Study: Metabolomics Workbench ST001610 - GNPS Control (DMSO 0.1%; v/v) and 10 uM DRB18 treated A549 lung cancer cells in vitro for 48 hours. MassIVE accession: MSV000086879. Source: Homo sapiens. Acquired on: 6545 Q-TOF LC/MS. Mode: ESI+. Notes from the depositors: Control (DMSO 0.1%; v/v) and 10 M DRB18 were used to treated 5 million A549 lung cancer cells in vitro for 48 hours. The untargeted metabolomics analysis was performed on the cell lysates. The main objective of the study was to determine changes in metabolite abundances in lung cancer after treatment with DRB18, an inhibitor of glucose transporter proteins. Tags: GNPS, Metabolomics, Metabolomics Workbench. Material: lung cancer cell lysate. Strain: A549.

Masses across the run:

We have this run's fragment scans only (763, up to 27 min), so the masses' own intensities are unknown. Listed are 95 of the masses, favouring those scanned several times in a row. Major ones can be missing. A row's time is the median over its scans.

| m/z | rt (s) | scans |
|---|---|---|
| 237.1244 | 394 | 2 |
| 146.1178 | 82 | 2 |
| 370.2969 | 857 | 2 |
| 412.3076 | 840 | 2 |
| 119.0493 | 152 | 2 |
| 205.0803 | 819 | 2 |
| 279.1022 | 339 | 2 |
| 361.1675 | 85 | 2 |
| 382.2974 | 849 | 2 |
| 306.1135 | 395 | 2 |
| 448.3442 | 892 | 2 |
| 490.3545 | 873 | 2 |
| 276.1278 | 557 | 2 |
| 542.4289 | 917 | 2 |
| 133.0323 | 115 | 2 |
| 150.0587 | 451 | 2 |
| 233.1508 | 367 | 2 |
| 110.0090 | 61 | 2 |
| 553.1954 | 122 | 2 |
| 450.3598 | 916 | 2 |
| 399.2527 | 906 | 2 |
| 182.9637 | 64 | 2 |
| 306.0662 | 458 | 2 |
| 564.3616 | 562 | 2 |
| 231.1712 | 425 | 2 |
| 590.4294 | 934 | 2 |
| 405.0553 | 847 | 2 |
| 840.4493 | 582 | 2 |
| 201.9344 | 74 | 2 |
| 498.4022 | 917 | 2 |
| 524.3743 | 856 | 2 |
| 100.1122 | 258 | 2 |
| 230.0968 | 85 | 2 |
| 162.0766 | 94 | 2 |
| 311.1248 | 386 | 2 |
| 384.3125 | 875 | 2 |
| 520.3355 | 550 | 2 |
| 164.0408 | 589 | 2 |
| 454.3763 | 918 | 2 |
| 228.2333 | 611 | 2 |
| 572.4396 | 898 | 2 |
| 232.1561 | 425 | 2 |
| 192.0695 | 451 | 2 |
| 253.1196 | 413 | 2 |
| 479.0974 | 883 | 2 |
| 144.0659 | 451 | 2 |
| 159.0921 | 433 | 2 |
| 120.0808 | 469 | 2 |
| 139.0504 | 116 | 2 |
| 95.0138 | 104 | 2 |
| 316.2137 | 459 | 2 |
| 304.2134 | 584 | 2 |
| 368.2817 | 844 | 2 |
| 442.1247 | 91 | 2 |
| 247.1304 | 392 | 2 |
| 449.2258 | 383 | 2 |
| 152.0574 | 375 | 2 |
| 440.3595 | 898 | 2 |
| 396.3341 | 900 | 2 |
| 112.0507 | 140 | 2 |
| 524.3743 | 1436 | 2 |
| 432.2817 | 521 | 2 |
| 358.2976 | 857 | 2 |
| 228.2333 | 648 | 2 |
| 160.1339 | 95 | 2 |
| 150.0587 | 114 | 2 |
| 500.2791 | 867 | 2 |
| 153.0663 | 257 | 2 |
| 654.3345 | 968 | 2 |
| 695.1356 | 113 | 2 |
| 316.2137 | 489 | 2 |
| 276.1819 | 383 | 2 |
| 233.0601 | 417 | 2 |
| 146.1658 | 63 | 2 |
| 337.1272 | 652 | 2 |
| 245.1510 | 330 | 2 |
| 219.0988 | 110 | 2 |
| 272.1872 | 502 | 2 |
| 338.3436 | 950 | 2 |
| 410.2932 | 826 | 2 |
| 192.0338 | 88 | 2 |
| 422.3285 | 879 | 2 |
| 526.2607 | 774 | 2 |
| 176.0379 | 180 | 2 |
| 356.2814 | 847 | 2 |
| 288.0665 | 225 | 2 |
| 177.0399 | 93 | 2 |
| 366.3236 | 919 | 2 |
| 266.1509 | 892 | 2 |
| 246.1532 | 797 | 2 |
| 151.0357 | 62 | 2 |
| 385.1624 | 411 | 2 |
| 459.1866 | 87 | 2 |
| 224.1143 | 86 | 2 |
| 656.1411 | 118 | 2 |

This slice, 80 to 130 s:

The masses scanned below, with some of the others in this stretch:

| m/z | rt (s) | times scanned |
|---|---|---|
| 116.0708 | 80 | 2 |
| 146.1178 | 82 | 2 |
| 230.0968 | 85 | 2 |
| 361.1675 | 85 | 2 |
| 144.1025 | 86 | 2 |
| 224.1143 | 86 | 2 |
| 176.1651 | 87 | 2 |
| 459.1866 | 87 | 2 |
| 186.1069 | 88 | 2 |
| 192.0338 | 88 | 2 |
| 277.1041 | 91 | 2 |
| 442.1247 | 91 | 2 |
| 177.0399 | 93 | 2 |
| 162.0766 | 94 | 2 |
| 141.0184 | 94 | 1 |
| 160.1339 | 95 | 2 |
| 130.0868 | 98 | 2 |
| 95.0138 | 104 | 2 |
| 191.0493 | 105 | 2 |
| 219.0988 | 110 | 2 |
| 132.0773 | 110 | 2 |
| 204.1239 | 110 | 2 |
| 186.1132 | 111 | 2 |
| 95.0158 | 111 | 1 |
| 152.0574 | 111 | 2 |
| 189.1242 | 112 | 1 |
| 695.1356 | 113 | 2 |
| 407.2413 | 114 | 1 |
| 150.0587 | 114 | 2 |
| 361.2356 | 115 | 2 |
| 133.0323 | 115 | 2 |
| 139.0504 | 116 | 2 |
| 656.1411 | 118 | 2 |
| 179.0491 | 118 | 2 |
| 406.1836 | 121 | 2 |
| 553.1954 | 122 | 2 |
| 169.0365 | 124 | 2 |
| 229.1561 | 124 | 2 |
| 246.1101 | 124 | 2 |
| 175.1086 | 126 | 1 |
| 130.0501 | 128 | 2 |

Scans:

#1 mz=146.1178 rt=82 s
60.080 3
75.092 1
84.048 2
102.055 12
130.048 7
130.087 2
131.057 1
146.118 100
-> Tentative composition C7H16NO2+. A better scan would help confirm this. (p = 0.89).
Assigned peaks: 60.080: C3H10N+; 102.055: C4H8NO2+; 130.087: C6H12NO2+; 146.118: precursor

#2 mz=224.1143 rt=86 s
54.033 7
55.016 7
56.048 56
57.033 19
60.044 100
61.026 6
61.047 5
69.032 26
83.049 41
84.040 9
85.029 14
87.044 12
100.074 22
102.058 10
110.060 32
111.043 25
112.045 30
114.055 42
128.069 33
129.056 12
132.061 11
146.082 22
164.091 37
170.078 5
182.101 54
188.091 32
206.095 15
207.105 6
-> Composition C8H18NO6+; not identified further. A better scan would help confirm this.

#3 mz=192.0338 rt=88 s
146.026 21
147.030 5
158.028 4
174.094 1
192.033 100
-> C6H10NO4S+; most likely C6H9NO4S as [M+H]+. No structure assigned. (p = 0.84). Class: Carboxylic acids and derivatives.
Assigned peaks: 146.026: C5H8NO2S+; 192.033: precursor
Candidates for C6H9NO4S [M+H]+, with the chance of each: 2-methyl-1,3-thiazolidine-2,4-dicarboxylic acid, CC1(C(=O)O)NC(C(=O)O)CS1: 0.33; something else: 0.67

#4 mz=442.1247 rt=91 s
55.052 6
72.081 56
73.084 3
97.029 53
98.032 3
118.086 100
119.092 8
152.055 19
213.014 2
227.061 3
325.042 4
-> Fragments with one fitting formula: 118.086 C5H12NO2+, 72.081 C4H10N+. No confident formula. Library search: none.

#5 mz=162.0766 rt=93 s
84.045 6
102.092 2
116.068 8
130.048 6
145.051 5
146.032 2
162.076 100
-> Tentative composition C6H12NO4+. A better scan would help confirm this.

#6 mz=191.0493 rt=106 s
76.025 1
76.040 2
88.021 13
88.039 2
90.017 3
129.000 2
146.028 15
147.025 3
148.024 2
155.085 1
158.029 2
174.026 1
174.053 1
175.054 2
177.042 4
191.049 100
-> C6H11N2O3S+; most likely C6H10N2O3S as [M+H]+. No structure assigned. (p = 0.93). Class: Carboxylic acids and derivatives. A better scan would help confirm this.
Assigned peaks: 76.040: C2H6NO2+; 88.021: C3H6NS+; 88.039: C3H6NO2+; 129.000: C5H5O2S+; 146.028: C5H8NO2S+; 191.049: precursor
Candidates for C6H10N2O3S [M+H]+, with the chance of each: 2-[[(4R)-1,3-thiazolidine-4-carbonyl]amino]acetic acid, O=C(O)CNC(=O)C1CSCN1 (in silico): 0.17; something else: 0.83

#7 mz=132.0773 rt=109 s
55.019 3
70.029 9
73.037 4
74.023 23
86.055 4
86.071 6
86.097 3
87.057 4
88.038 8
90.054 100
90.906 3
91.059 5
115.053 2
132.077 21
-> C4H10N3O2+; most likely C4H9N3O2 as [M+H]+. No structure assigned. A better scan would help confirm this. (p = 0.92).
Assigned peaks: 70.029: C3H4NO+; 74.023: C2H4NO2+; 86.071: C3H8N3+; 90.054: C3H8NO2+; 132.077: precursor
Candidates for C4H9N3O2 [M+H]+, with the chance of each: Creatine, CN(CC(=O)O)C(=N)N: 0.33; 2-carbamimidamidopropanoic acid, CC(NC(=N)N)C(=O)O: 0.06; something else: 0.61

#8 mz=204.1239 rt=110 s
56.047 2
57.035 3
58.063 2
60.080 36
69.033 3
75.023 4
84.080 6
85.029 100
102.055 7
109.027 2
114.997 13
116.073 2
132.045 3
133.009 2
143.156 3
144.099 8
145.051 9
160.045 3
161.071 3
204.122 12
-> Tentative composition C9H18NO4+. This ion alone may not settle the call. (p = 0.90).
Assigned peaks: 60.080: C3H10N+; 85.029: C4H5O2+; 102.055: C4H8NO2+; 204.122: precursor

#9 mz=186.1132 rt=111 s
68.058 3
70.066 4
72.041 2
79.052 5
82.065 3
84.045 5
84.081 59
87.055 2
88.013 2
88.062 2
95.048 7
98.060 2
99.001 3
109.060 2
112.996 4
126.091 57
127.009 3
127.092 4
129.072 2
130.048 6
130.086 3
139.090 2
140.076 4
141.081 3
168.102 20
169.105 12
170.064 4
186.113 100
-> C9H16NO3+; most likely C9H15NO3 as [M+H]+. No structure assigned. (p = 0.79).
Assigned peaks: 70.066: C4H8N+; 82.065: C5H8N+; 84.045: C4H6NO+; 84.081: C5H10N+; 95.048: C6H7O+; 126.091: C7H12NO+; 130.086: C6H12NO2+; 168.102: C9H14NO2+; 186.113: precursor

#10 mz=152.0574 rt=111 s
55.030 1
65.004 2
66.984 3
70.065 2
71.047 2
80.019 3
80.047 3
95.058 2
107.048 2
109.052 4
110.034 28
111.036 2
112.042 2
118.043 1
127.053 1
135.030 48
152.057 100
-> Composition C5H6N5O+; not identified further. (p = 0.98). Class: Imidazopyrimidines. A better scan would help confirm this.
Assigned peaks: 110.034: C4H4N3O+; 135.030: C5H3N4O+; 152.057: precursor

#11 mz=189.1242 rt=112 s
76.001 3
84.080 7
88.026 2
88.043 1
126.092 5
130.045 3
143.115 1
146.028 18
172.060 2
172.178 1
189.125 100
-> Fragments with one fitting formula: 126.092 C7H12NO+, 84.080 C5H10N+. Commonly read as 84.080 (lysine or pipecolate immonium), though other structures fit. No confident formula. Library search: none.

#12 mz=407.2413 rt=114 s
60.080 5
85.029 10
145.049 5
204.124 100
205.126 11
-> The ion at 204.124 would be the monomer if this is a proton-bound dimer. Fragments with one fitting formula: 85.029 C4H5O2+, 60.080 C3H10N+. No confident formula. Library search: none.

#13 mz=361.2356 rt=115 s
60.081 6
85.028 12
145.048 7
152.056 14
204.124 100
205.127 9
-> Fragments with one fitting formula: 85.028 C4H5O2+, 60.081 C3H10N+. No confident formula. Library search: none.

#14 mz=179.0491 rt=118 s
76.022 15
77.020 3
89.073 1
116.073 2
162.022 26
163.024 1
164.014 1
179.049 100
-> Likely Cys-gly, NC(CS)C(=O)NCC(=O)O or a close isomer (C5H10N2O3S, [M+H]+). (p = 0.71).
Assigned peaks: 76.022: C2H6NS+; 162.022: C5H8NO3S+; 179.049: precursor
Candidates for C5H10N2O3S [M+H]+, with the chance of each: Cys-gly, NC(CS)C(=O)NCC(=O)O: 0.28; something else: 0.72

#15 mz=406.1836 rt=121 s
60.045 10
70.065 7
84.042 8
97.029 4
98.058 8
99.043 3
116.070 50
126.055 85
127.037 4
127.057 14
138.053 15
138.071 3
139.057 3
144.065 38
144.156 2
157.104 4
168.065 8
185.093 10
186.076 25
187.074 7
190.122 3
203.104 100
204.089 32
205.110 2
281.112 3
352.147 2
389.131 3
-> C16H28N3O9+; most likely C16H27N3O9 as [M+H]+. No structure assigned. (p = 0.94).
Assigned peaks: 60.045: C2H6NO+; 70.065: C4H8N+; 97.029: C5H5O2+; 116.070: C5H10NO2+; 126.055: C6H8NO2+; 144.065: C6H10NO3+; 168.065: C8H10NO3+; 185.093: C8H13N2O3+; 186.076: C8H12NO4+; 204.089: C11H12N2O2+•
Candidates for C16H27N3O9 [M+H]+, with the chance of each: CC(=O)NC1C(OCC(N)C(=O)N2CCCC2C(=O)O)OC(CO)C(O)C1O (in silico): 0.21; something else: 0.79

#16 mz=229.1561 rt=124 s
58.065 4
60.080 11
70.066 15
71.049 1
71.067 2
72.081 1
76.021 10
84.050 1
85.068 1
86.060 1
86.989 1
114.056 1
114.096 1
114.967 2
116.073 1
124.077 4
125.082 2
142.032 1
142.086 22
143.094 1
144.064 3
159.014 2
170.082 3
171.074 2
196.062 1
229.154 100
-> Tentative composition C11H21N2O3+. A better scan would help confirm this. (p = 0.77).
Assigned peaks: 58.065: C3H8N+; 60.080: C3H10N+; 70.066: C4H8N+; 71.049: C4H7O+; 72.081: C4H10N+; 142.086: C7H12NO2+; 229.154: precursor

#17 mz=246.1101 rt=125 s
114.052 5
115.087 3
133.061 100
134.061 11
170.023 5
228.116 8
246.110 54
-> Formula candidates: C9H16N3O5+, score 0.11. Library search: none.

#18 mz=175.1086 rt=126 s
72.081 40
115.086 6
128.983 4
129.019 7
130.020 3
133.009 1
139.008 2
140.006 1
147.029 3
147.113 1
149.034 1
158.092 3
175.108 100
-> C7H15N2O3+; most likely C7H14N2O3 as [M+H]+. No structure assigned. (p = 0.74).
Assigned peaks: 72.081: C4H10N+; 115.086: C5H11N2O+; 175.108: precursor

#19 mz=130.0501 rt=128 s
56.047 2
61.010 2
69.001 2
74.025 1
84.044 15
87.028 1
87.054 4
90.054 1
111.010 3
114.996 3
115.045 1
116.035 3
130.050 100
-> C5H8NO3+; most likely C5H7NO3 as [M+H]+. No structure assigned. (p = 0.81).
Assigned peaks: 84.044: C4H6NO+; 116.035: C4H6NO3+; 130.050: precursor

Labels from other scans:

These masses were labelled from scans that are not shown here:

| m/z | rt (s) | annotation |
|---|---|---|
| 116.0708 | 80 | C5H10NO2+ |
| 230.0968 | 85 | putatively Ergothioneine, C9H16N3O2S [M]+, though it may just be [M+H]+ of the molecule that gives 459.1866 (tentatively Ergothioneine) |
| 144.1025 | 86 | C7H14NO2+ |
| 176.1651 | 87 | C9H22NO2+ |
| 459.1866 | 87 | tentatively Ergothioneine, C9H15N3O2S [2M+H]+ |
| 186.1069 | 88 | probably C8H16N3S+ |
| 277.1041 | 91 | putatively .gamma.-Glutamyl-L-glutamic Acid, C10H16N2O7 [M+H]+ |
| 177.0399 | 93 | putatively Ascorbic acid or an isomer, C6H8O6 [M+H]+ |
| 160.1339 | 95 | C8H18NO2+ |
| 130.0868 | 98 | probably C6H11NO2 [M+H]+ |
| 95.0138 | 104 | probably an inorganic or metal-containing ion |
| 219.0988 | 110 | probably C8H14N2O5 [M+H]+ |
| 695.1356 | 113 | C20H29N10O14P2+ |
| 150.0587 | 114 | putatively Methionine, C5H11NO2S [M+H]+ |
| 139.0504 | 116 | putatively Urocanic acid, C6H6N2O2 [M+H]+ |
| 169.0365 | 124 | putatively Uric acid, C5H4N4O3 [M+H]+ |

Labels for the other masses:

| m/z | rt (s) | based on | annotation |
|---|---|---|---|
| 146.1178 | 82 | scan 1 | tentatively C7H16NO2+ |
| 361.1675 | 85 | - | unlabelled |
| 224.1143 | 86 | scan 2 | probably C8H18NO6+ |
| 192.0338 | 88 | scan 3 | probably C6H9NO4S [M+H]+ |
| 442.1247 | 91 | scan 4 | unlabelled |
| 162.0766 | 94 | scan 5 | tentatively C6H12NO4+ |
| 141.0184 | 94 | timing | probably [M+H-2H2O]+ of the molecule that gives 177.0399 (putatively Ascorbic acid or an isomer) |
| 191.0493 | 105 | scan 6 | probably C6H10N2O3S [M+H]+ |
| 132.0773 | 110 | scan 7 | probably C4H9N3O2 [M+H]+ |
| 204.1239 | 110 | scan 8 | tentatively C9H18NO4+ |
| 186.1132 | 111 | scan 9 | probably C9H15NO3 [M+H]+ |
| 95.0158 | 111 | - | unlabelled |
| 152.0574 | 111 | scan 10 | probably C5H6N5O+ |
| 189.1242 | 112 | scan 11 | unlabelled |
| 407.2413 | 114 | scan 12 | unlabelled |
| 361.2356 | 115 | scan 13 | unlabelled |
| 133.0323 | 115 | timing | probably [M+H-NH3]+ of the molecule that gives 150.0587 (putatively Methionine) |
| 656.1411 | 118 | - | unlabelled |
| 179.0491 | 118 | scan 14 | likely Cys-gly or an isomer, C5H10N2O3S [M+H]+ |
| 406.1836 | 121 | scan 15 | probably C16H27N3O9 [M+H]+ |
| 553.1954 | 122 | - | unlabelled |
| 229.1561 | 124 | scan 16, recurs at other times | tentatively C11H21N2O3+ (perhaps background, or a peak's tail) |
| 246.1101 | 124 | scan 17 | unlabelled |
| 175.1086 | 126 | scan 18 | probably C7H14N2O3 [M+H]+ |
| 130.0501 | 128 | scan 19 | probably C5H7NO3 [M+H]+ |

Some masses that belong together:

- At 93 s, 2 masses probably come from one molecule, putatively Ascorbic acid or an isomer (C6H8O6): 177.0399 [M+H]+ and 141.0184 [M+H-2H2O]+.
- At 114 s, 2 masses probably come from one molecule, putatively Methionine (C5H11NO2S): 150.0587 [M+H]+ and 133.0323 [M+H-NH3]+.